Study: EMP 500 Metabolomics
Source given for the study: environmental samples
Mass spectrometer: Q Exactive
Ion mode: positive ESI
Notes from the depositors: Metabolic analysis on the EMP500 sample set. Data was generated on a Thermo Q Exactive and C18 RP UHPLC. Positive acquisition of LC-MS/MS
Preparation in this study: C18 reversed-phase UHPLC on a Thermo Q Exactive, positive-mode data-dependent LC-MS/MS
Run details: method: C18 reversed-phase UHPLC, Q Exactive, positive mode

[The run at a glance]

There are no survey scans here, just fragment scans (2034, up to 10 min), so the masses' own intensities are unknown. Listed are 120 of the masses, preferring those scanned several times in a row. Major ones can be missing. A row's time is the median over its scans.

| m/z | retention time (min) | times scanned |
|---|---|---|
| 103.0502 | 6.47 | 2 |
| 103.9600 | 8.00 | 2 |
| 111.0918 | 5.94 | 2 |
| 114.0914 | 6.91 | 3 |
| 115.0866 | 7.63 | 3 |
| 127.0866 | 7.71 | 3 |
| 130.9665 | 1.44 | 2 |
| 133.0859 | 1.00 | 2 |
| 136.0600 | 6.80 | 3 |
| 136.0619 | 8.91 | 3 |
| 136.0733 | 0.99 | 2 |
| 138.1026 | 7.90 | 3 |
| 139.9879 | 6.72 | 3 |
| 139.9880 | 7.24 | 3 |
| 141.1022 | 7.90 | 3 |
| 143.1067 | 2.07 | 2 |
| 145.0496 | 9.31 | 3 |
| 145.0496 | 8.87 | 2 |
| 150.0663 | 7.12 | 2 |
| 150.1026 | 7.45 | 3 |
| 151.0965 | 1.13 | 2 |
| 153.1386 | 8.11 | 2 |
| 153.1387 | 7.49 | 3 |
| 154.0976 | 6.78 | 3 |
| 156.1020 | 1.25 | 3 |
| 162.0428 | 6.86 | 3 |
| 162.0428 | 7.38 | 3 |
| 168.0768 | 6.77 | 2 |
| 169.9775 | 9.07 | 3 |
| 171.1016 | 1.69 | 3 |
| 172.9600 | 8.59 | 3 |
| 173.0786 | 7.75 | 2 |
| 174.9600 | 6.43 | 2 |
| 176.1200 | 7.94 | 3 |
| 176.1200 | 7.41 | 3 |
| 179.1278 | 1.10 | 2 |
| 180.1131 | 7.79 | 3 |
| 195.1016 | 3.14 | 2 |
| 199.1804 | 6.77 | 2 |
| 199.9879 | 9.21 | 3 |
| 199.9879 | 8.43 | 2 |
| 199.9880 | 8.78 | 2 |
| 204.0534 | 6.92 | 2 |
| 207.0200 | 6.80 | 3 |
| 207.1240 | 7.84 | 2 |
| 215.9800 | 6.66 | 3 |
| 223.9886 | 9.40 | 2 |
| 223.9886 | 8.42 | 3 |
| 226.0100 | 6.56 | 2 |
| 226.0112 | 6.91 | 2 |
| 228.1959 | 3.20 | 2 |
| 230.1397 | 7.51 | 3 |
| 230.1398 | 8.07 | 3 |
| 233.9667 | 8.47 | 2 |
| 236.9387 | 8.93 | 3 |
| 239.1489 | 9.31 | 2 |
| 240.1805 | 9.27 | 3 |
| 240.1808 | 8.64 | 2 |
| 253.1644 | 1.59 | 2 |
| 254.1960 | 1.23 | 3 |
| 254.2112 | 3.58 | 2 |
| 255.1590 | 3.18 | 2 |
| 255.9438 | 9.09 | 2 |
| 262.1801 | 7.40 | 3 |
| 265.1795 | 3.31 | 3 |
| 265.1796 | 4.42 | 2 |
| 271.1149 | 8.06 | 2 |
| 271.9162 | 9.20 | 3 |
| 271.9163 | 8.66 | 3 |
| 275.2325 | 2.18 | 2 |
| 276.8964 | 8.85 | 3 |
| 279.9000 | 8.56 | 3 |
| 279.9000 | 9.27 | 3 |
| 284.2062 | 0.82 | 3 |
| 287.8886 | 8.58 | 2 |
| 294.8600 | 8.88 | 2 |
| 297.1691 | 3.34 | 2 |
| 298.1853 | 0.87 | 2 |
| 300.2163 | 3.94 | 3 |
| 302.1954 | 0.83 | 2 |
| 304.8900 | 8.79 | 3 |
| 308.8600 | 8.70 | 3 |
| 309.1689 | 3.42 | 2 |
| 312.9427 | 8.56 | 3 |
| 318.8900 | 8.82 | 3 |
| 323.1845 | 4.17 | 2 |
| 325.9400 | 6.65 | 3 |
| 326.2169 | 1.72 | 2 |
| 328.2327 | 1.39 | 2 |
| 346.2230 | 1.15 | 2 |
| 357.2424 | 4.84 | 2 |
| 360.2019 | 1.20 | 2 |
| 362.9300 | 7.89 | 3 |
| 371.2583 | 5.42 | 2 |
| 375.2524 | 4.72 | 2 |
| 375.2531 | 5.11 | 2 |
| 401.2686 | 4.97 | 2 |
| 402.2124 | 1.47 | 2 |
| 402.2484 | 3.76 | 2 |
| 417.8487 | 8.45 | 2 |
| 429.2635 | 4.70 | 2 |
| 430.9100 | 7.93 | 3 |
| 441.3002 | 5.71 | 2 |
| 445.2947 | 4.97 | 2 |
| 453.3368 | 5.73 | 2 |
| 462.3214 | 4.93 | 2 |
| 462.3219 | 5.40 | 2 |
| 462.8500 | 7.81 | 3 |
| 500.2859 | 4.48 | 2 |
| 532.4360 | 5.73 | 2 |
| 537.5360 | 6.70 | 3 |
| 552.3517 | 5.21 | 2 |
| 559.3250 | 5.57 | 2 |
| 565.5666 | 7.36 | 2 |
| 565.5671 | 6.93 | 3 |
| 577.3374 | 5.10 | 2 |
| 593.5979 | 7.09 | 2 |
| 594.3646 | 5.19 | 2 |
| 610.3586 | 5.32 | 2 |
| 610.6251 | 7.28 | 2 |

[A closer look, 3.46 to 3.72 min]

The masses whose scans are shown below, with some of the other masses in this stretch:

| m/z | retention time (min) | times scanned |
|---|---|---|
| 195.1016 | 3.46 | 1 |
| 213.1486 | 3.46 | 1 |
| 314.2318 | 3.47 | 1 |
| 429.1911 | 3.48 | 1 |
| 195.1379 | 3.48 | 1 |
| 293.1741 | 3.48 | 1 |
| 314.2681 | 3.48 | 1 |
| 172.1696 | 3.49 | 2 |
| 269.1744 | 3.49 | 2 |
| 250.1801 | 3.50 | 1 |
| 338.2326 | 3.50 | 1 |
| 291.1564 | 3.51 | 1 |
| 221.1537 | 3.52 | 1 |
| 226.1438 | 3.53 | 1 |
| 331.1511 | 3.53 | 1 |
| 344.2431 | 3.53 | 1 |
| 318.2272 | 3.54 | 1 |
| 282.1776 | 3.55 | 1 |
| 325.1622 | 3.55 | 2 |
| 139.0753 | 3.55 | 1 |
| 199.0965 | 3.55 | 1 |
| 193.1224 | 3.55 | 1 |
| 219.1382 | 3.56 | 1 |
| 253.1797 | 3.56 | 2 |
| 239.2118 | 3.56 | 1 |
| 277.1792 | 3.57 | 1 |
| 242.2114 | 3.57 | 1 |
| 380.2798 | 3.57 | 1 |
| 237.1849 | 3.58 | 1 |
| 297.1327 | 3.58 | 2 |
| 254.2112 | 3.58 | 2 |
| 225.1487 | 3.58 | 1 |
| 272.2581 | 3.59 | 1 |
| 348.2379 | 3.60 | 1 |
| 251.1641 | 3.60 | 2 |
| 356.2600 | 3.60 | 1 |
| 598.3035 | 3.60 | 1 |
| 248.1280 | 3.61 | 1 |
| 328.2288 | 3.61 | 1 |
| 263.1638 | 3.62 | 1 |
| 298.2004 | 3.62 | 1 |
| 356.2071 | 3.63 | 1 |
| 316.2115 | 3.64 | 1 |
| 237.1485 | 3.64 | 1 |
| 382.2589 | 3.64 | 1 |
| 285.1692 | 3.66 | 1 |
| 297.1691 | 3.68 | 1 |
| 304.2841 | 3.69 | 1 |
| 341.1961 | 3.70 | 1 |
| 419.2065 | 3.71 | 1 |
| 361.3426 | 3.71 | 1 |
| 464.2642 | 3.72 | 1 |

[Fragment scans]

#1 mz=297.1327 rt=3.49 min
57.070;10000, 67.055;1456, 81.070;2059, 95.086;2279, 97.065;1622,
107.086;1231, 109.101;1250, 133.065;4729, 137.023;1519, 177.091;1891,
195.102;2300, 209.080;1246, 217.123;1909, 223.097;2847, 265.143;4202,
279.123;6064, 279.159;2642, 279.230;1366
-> Best ion formula, uncertain: C15H21O6+. Confidence 0.68.
Assigned peaks:
- 57.070 C4H9+
- 67.055 C5H7+
- 81.070 C6H9+
- 95.086 C7H11+
- 97.065 C6H9O+
- 107.086 C8H11+
- 109.101 C8H13+
- 133.065 C9H9O+
- 137.023 C7H5O3+
- 177.091 C11H13O2+
- 195.102 C11H15O3+
- 209.080 C11H13O4+ loss of C4H8O2
- 217.123 C14H17O2+ loss of CH4O4
- 223.097 C12H15O4+ loss of C3H6O2
- 279.123 C15H19O5+ loss of H2O

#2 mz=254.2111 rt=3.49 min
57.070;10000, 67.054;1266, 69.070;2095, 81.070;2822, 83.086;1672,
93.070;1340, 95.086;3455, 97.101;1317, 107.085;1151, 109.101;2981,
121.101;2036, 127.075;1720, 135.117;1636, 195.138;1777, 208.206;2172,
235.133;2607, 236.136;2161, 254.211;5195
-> Composition C15H28NO2+; not identified further. Confidence 1.00.
Assigned peaks:
- 57.070 C4H9+
- 67.054 C5H7+
- 69.070 C5H9+
- 81.070 C6H9+
- 83.086 C6H11+
- 93.070 C7H9+
- 95.086 C7H11+
- 97.101 C7H13+
- 107.085 C8H11+
- 109.101 C8H13+
- 121.101 C9H13+
- 127.075 C7H11O2+
- 135.117 C10H15+
- 195.138 C12H19O2+ loss of C3H9N
- 208.206 C14H26N+ loss of CH2O2
- 254.211 C15H28NO2+ (precursor)

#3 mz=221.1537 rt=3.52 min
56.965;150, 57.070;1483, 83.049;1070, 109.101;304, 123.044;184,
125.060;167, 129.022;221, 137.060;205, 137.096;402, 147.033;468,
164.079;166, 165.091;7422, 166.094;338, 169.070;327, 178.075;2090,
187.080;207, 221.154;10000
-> Ion C14H21O2+, likely [M+H]+ of C14H20O2; structure open. Confidence 0.95.
Assigned peaks:
- 57.070 C4H9+
- 83.049 C5H7O+
- 109.101 C8H13+
- 137.096 C9H13O+ loss of C5H8O
- 165.091 C10H13O2+ loss of C4H8
- 221.154 C14H21O2+ (precursor)

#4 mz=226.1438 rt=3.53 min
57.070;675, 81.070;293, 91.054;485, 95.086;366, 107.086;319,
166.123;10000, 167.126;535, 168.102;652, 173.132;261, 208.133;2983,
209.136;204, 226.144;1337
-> Composition C12H20NO3+; not identified further. Confidence 1.00.
Assigned peaks:
- 57.070 C4H9+
- 91.054 C7H7+
- 166.123 C10H16NO+ loss of C2H4O2
- 168.102 C9H14NO2+ loss of C3H6O
- 208.133 C12H18NO2+ loss of H2O
- 226.144 C12H20NO3+ (precursor)

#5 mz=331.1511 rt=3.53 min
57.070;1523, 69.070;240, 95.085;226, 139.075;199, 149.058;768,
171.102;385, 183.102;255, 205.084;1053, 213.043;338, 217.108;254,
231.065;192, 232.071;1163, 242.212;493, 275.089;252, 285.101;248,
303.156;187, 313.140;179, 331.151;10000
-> Best ion formula, uncertain: C17H24NaO5+. Confidence 0.81.
Assigned peaks:
- 57.070 C4H9+
- 69.070 C5H9+
- 95.085 C7H11+
- 139.075 C8H11O2+
- 149.058 C7H10NaO2+
- 171.102 C9H15O3+
- 183.102 C10H15O3+
- 205.084 C10H14NaO3+
- 217.108 C10H17O5+
- 232.071 C11H13NaO4+•
- 275.089 C13H16NaO5+ loss of C4H8
- 303.156 C16H24NaO4+ loss of CO
- 313.140 C17H22NaO4+ loss of H2O
- 331.151 C17H24NaO5+ (precursor)

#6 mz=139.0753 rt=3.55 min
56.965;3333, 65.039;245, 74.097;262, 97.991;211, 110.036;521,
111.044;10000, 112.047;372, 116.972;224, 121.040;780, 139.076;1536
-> Ion C8H11O2+, likely [M+H]+ of C8H10O2; structure open. Confidence 0.98.
Assigned peaks:
- 111.044 C6H7O2+ loss of C2H4
- 139.076 C8H11O2+ (precursor)
Structure candidates for C8H10O2 [M+H]+, most likely first:
- 4-Ethoxyphenol, CCOc1ccc(O)cc1: 21%
- 4-Ethylcatechol, CCc1ccc(O)c(O)c1: 8%
- 2-ethoxyphenol, CCOc1ccccc1O: 3%
- other: 68%

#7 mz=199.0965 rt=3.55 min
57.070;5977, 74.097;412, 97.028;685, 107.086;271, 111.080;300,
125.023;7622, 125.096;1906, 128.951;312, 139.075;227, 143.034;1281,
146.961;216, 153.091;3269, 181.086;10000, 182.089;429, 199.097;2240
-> Ion C10H15O4+, likely [M+H]+ of C10H14O4; structure open. Confidence 0.97.
Assigned peaks:
- 57.070 C4H9+
- 97.028 C5H5O2+
- 125.023 C6H5O3+ loss of C4H10O
- 125.096 C8H13O+ loss of C2H2O3
- 143.034 C6H7O4+ loss of C4H8
- 153.091 C9H13O2+ loss of CH2O2
- 181.086 C10H13O3+ loss of H2O
- 199.097 C10H15O4+ (precursor)

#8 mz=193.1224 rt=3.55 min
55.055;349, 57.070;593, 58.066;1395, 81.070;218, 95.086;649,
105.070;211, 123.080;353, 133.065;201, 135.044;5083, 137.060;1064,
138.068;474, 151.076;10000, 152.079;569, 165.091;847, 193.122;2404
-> Composition C12H17O2+; not identified further. Confidence 1.00.
Assigned peaks:
- 57.070 C4H9+
- 95.086 C7H11+ loss of C5H6O2
- 135.044 C8H7O2+ loss of C4H10
- 137.060 C8H9O2+ loss of C4H8
- 151.076 C9H11O2+ loss of C3H6
- 165.091 C10H13O2+ loss of C2H4
- 193.122 C12H17O2+ (precursor)

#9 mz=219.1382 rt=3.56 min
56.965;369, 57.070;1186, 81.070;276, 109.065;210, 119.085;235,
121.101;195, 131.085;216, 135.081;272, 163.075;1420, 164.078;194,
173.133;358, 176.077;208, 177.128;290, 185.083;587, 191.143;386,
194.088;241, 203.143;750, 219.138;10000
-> Composition C14H19O2+; not identified further. Confidence 0.99.
Assigned peaks:
- 57.070 C4H9+
- 81.070 C6H9+
- 109.065 C7H9O+
- 119.085 C9H11+
- 121.101 C9H13+ loss of C5H6O2
- 131.085 C10H11+ loss of C4H8O2
- 135.081 C9H11O+ loss of C5H8O
- 163.075 C10H11O2+ loss of C4H8
- 173.133 C13H17+ loss of CH2O2
- 177.128 C12H17O+ loss of C2H2O
- 191.143 C13H19O+ loss of CO
- 219.138 C14H19O2+ (precursor)

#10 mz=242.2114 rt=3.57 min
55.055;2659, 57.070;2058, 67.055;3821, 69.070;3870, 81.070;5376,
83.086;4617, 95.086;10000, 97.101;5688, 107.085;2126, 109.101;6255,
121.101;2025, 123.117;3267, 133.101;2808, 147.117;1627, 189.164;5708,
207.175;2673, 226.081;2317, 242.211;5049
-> Composition C14H28NO2+; not identified further. Confidence 0.99.
Assigned peaks:
- 55.055 C4H7+
- 57.070 C4H9+
- 67.055 C5H7+
- 69.070 C5H9+
- 81.070 C6H9+
- 83.086 C6H11+
- 95.086 C7H11+
- 97.101 C7H13+
- 107.085 C8H11+
- 109.101 C8H13+
- 121.101 C9H13+
- 123.117 C9H15+
- 133.101 C10H13+
- 147.117 C11H15+
- 189.164 C14H21+ loss of 2 H2O + NH3
- 207.175 C14H23O+ loss of H2O + NH3
- 242.211 C14H28NO2+ (precursor)

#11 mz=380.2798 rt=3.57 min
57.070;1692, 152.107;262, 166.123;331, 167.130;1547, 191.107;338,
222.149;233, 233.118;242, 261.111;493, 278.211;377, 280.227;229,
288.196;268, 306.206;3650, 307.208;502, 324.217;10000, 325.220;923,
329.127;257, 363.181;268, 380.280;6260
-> Composition C22H38NO4+; not identified further. Confidence 0.99.
Assigned peaks:
- 57.070 C4H9+
- 306.206 C18H28NO3+ loss of C4H10O
- 324.217 C18H30NO4+ loss of C4H8
- 380.280 C22H38NO4+ (precursor)

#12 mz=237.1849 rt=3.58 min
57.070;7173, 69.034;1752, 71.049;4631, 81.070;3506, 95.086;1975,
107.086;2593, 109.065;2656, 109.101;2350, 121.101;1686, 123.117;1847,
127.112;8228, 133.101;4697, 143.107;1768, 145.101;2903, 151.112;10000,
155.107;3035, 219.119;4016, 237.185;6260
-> Composition C15H25O2+; not identified further. Confidence 1.00.
Assigned peaks:
- 57.070 C4H9+
- 69.034 C4H5O+
- 71.049 C4H7O+
- 81.070 C6H9+
- 95.086 C7H11+
- 107.086 C8H11+
- 109.065 C7H9O+
- 109.101 C8H13+
- 121.101 C9H13+
- 123.117 C9H15+
- 127.112 C8H15O+
- 133.101 C10H13+
- 143.107 C8H15O2+ loss of C7H10
- 151.112 C10H15O+ loss of C5H10O
- 155.107 C9H15O2+ loss of C6H10
- 237.185 C15H25O2+ (precursor)

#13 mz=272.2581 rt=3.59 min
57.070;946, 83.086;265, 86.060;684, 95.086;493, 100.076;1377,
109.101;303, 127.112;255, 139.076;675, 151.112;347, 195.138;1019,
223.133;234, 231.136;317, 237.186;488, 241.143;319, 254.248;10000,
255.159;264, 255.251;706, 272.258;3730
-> Ion C16H34NO2+, likely [M+H]+ of C16H33NO2; structure open. Confidence 0.78.
Assigned peaks:
- 57.070 C4H9+
- 86.060 C4H8NO+
- 95.086 C7H11+
- 100.076 C5H10NO+
- 254.248 C16H32NO+ loss of H2O
- 272.258 C16H34NO2+ (precursor)
Structure candidates for C16H33NO2 [M+H]+, most likely first:
- CCCCCCCCCCCCN1CCOC(O)C1 (in silico): 11%
- other: 89%

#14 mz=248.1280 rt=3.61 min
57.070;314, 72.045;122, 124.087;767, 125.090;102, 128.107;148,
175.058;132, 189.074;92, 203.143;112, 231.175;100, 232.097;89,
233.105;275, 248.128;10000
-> Low-mass fragments fit 72.045 C3H6NO+, 57.070 C4H9+. No confident formula. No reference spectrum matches.

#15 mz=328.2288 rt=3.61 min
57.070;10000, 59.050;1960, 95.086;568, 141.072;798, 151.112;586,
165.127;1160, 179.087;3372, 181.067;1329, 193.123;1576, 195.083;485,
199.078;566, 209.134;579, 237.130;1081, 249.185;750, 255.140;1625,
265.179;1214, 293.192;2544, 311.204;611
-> Neutral losses: H2O + NH3 to 293.192. Low-mass fragments fit 95.086 C7H11+, 59.050 C3H7O+, 57.070 C4H9+. No confident formula. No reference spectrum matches.

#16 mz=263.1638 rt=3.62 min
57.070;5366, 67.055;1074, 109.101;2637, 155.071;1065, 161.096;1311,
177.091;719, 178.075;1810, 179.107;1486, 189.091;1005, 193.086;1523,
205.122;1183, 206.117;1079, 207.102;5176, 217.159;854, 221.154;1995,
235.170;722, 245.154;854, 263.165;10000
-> Composition C16H23O3+; not identified further. Confidence 1.00.
Assigned peaks:
- 57.070 C4H9+
- 67.055 C5H7+
- 109.101 C8H13+
- 155.071 C8H11O3+
- 161.096 C11H13O+
- 177.091 C11H13O2+ loss of C5H10O
- 179.107 C11H15O2+ loss of C5H8O
- 189.091 C12H13O2+ loss of C4H10O
- 193.086 C11H13O3+ loss of C5H10
- 205.122 C13H17O2+ loss of C3H6O
- 207.102 C12H15O3+ loss of C4H8
- 217.159 C15H21O+ loss of CH2O2
- 221.154 C14H21O2+ loss of C2H2O
- 235.170 C15H23O2+ loss of CO
- 245.154 C16H21O2+ loss of H2O
- 263.165 C16H23O3+ (precursor)

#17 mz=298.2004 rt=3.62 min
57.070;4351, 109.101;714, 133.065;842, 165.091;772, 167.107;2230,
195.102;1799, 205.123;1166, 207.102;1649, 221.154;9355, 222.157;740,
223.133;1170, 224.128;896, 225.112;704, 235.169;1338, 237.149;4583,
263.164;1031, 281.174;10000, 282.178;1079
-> Ion C16H28NO4+, likely [M+NH4]+ of C16H24O4; structure open. Confidence 1.00.
Assigned peaks:
- 57.070 C4H9+
- 109.101 C8H13+
- 133.065 C9H9O+
- 165.091 C10H13O2+
- 167.107 C10H15O2+
- 195.102 C11H15O3+
- 205.123 C13H17O2+
- 221.154 C14H21O2+ loss of C2H7NO2
- 223.133 C13H19O3+ loss of C3H9NO
- 224.128 C12H18NO3+ loss of C4H10O
- 225.112 C12H17O4+ loss of C4H11N
- 235.169 C15H23O2+ loss of CH5NO2
- 237.149 C14H21O3+ loss of C2H7NO
- 263.164 C16H23O3+ loss of H2O + NH3
- 281.174 C16H25O4+ loss of NH3

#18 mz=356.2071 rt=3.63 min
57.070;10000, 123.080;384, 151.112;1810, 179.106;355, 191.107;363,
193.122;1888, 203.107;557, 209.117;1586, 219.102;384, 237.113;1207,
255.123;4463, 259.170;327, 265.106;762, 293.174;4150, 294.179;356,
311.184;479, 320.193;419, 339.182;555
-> Best ion formula, uncertain: C18H30NO6+. Confidence 0.58.
Assigned peaks:
- 57.070 C4H9+
- 151.112 C10H15O+
- 193.122 C12H17O2+
- 209.117 C12H17O3+
- 237.113 C13H17O4+
- 255.123 C13H19O5+
- 293.174 C17H25O4+ loss of CH5NO2
- 311.184 C17H27O5+ loss of CH3NO
- 339.182 C18H27O6+ loss of NH3

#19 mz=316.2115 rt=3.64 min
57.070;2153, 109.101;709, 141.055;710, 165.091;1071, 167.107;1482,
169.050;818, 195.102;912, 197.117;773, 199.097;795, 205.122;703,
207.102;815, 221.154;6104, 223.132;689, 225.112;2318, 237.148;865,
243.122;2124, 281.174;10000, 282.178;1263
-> Ion C16H30NO5+, likely [M+NH4]+ of C16H26O5; structure open. Confidence 0.97.
Assigned peaks:
- 57.070 C4H9+
- 109.101 C8H13+
- 141.055 C7H9O3+
- 165.091 C10H13O2+
- 167.107 C10H15O2+
- 169.050 C8H9O4+
- 197.117 C11H17O3+
- 199.097 C10H15O4+
- 205.122 C13H17O2+
- 221.154 C14H21O2+
- 223.132 C13H19O3+
- 237.148 C14H21O3+
- 243.122 C12H19O5+ loss of C4H11N
- 281.174 C16H25O4+ loss of H2O + NH3

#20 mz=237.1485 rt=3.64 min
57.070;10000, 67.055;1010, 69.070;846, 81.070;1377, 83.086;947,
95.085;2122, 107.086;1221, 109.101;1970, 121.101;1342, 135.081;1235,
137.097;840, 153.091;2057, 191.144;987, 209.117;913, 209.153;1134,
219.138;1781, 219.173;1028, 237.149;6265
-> Composition C14H21O3+; not identified further. Confidence 1.00.
Assigned peaks:
- 57.070 C4H9+
- 67.055 C5H7+
- 69.070 C5H9+
- 81.070 C6H9+
- 83.086 C6H11+
- 95.085 C7H11+
- 107.086 C8H11+
- 109.101 C8H13+
- 121.101 C9H13+
- 135.081 C9H11O+
- 137.097 C9H13O+
- 153.091 C9H13O2+ loss of C5H8O
- 191.144 C13H19O+ loss of CH2O2
- 209.117 C12H17O3+ loss of C2H4
- 209.153 C13H21O2+ loss of CO
- 219.138 C14H19O2+ loss of H2O
- 237.149 C14H21O3+ (precursor)

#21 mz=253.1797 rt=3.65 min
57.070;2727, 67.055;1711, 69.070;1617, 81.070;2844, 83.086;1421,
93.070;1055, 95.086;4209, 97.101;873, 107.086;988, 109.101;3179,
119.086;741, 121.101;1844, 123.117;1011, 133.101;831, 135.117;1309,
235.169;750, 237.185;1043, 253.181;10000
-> Composition C15H25O3+; not identified further. Confidence 0.94.
Assigned peaks:
- 57.070 C4H9+
- 67.055 C5H7+
- 69.070 C5H9+
- 81.070 C6H9+
- 83.086 C6H11+
- 93.070 C7H9+
- 95.086 C7H11+
- 97.101 C7H13+
- 107.086 C8H11+
- 109.101 C8H13+
- 119.086 C9H11+
- 121.101 C9H13+
- 123.117 C9H15+
- 133.101 C10H13+
- 135.117 C10H15+
- 235.169 C15H23O2+ loss of H2O
- 253.181 C15H25O3+ (precursor)

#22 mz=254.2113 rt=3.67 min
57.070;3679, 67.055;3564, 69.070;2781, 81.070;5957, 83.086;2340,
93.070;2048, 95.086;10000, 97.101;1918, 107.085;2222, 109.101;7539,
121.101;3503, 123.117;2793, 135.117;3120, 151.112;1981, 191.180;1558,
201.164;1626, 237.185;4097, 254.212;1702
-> Composition C15H28NO2+; not identified further. Confidence 1.00.
Assigned peaks:
- 57.070 C4H9+
- 67.055 C5H7+
- 69.070 C5H9+
- 81.070 C6H9+
- 83.086 C6H11+
- 93.070 C7H9+
- 95.086 C7H11+
- 97.101 C7H13+
- 107.085 C8H11+
- 109.101 C8H13+
- 121.101 C9H13+
- 123.117 C9H15+
- 135.117 C10H15+
- 151.112 C10H15O+
- 191.180 C14H23+ loss of CH5NO2
- 201.164 C15H21+ loss of 2 H2O + NH3
- 237.185 C15H25O2+ loss of NH3
- 254.212 C15H28NO2+ (precursor)

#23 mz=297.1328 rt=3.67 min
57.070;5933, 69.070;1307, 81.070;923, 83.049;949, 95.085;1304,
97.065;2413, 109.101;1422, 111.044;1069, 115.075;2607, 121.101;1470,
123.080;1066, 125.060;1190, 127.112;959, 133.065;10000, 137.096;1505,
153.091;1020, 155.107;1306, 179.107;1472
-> Best ion formula, uncertain: C15H21O6+. Confidence 0.85.
Assigned peaks:
- 57.070 C4H9+
- 69.070 C5H9+
- 81.070 C6H9+
- 83.049 C5H7O+
- 95.085 C7H11+
- 97.065 C6H9O+
- 109.101 C8H13+
- 111.044 C6H7O2+
- 115.075 C6H11O2+
- 121.101 C9H13+
- 123.080 C8H11O+
- 125.060 C7H9O2+
- 127.112 C8H15O+
- 133.065 C9H9O+
- 137.096 C9H13O+
- 153.091 C9H13O2+
- 155.107 C9H15O2+
- 179.107 C11H15O2+

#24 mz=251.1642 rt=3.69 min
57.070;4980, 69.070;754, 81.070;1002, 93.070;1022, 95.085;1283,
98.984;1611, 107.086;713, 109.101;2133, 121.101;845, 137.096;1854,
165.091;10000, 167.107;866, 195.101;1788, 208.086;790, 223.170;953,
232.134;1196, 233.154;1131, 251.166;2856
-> Ion C15H23O3+, likely [M+H]+ of C15H22O3; structure open. Confidence 0.83.
Assigned peaks:
- 57.070 C4H9+
- 69.070 C5H9+
- 81.070 C6H9+
- 93.070 C7H9+
- 95.085 C7H11+
- 107.086 C8H11+
- 109.101 C8H13+
- 121.101 C9H13+
- 137.096 C9H13O+
- 165.091 C10H13O2+ loss of C5H10O
- 167.107 C10H15O2+ loss of C5H8O
- 195.101 C11H15O3+ loss of C4H8
- 223.170 C14H23O2+ loss of CO
- 233.154 C15H21O2+ loss of H2O
- 251.166 C15H23O3+ (precursor)

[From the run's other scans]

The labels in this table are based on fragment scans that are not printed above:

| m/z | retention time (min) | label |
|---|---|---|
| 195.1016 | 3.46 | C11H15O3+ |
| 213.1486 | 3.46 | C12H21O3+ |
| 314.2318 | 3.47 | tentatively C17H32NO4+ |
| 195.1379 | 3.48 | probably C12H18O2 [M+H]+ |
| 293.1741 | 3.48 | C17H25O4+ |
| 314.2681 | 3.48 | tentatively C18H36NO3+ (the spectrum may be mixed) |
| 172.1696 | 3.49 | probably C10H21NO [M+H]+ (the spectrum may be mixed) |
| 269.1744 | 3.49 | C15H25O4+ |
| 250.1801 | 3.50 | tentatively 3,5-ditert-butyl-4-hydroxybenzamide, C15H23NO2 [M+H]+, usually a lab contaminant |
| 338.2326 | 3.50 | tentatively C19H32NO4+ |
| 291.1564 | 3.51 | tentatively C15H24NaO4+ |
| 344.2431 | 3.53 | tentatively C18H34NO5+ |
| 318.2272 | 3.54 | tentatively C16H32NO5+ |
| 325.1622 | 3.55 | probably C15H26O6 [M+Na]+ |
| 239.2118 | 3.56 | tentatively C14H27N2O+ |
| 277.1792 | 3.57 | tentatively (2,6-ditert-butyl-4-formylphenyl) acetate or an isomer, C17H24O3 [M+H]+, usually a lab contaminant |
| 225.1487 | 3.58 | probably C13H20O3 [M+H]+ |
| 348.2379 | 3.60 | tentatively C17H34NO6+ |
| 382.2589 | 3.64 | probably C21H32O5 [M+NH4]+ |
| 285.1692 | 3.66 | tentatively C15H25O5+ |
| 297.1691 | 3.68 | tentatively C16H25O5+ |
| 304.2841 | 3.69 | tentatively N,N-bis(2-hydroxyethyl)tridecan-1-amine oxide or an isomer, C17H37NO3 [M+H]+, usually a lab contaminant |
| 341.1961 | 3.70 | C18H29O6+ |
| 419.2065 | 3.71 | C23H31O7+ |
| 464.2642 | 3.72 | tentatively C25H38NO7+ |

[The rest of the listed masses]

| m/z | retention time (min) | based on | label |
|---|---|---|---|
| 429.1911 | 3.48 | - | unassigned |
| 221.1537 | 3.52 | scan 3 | probably C14H20O2 [M+H]+ |
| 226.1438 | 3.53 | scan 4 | C12H20NO3+ |
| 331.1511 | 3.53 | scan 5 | tentatively C17H24NaO5+ |
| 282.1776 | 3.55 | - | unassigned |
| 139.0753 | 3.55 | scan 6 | probably C8H10O2 [M+H]+ |
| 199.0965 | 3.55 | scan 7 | probably C10H14O4 [M+H]+ |
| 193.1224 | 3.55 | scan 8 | C12H17O2+ |
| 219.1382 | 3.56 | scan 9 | C14H19O2+ |
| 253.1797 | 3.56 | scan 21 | C15H25O3+ |
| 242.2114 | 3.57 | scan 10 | C14H28NO2+ |
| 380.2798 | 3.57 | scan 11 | C22H38NO4+ |
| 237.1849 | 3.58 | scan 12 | C15H25O2+ |
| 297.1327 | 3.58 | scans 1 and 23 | tentatively C15H21O6+ |
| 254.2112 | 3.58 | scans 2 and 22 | C15H28NO2+ |
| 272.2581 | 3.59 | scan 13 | probably C16H33NO2 [M+H]+ |
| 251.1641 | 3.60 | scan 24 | probably C15H22O3 [M+H]+ |
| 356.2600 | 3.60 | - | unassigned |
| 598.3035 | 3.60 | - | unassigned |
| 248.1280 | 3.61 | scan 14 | unassigned |
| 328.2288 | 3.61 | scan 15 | unassigned |
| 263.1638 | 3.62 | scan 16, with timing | probably [M+H-H2O]+ of the molecule that gives 298.2004 (C16H24O4) |
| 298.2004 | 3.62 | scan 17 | probably C16H24O4 [M+NH4]+ |
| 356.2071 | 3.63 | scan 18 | tentatively C18H30NO6+ |
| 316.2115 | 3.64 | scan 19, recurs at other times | probably C16H26O5 [M+NH4]+ (perhaps background, or a peak's tail) |
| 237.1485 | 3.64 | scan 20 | C14H21O3+ |
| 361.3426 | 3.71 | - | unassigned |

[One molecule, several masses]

- At 3.62 min, 2 masses probably come from one molecule, C16H24O4: 298.2004 [M+NH4]+ and 263.1638 [M+H-H2O]+.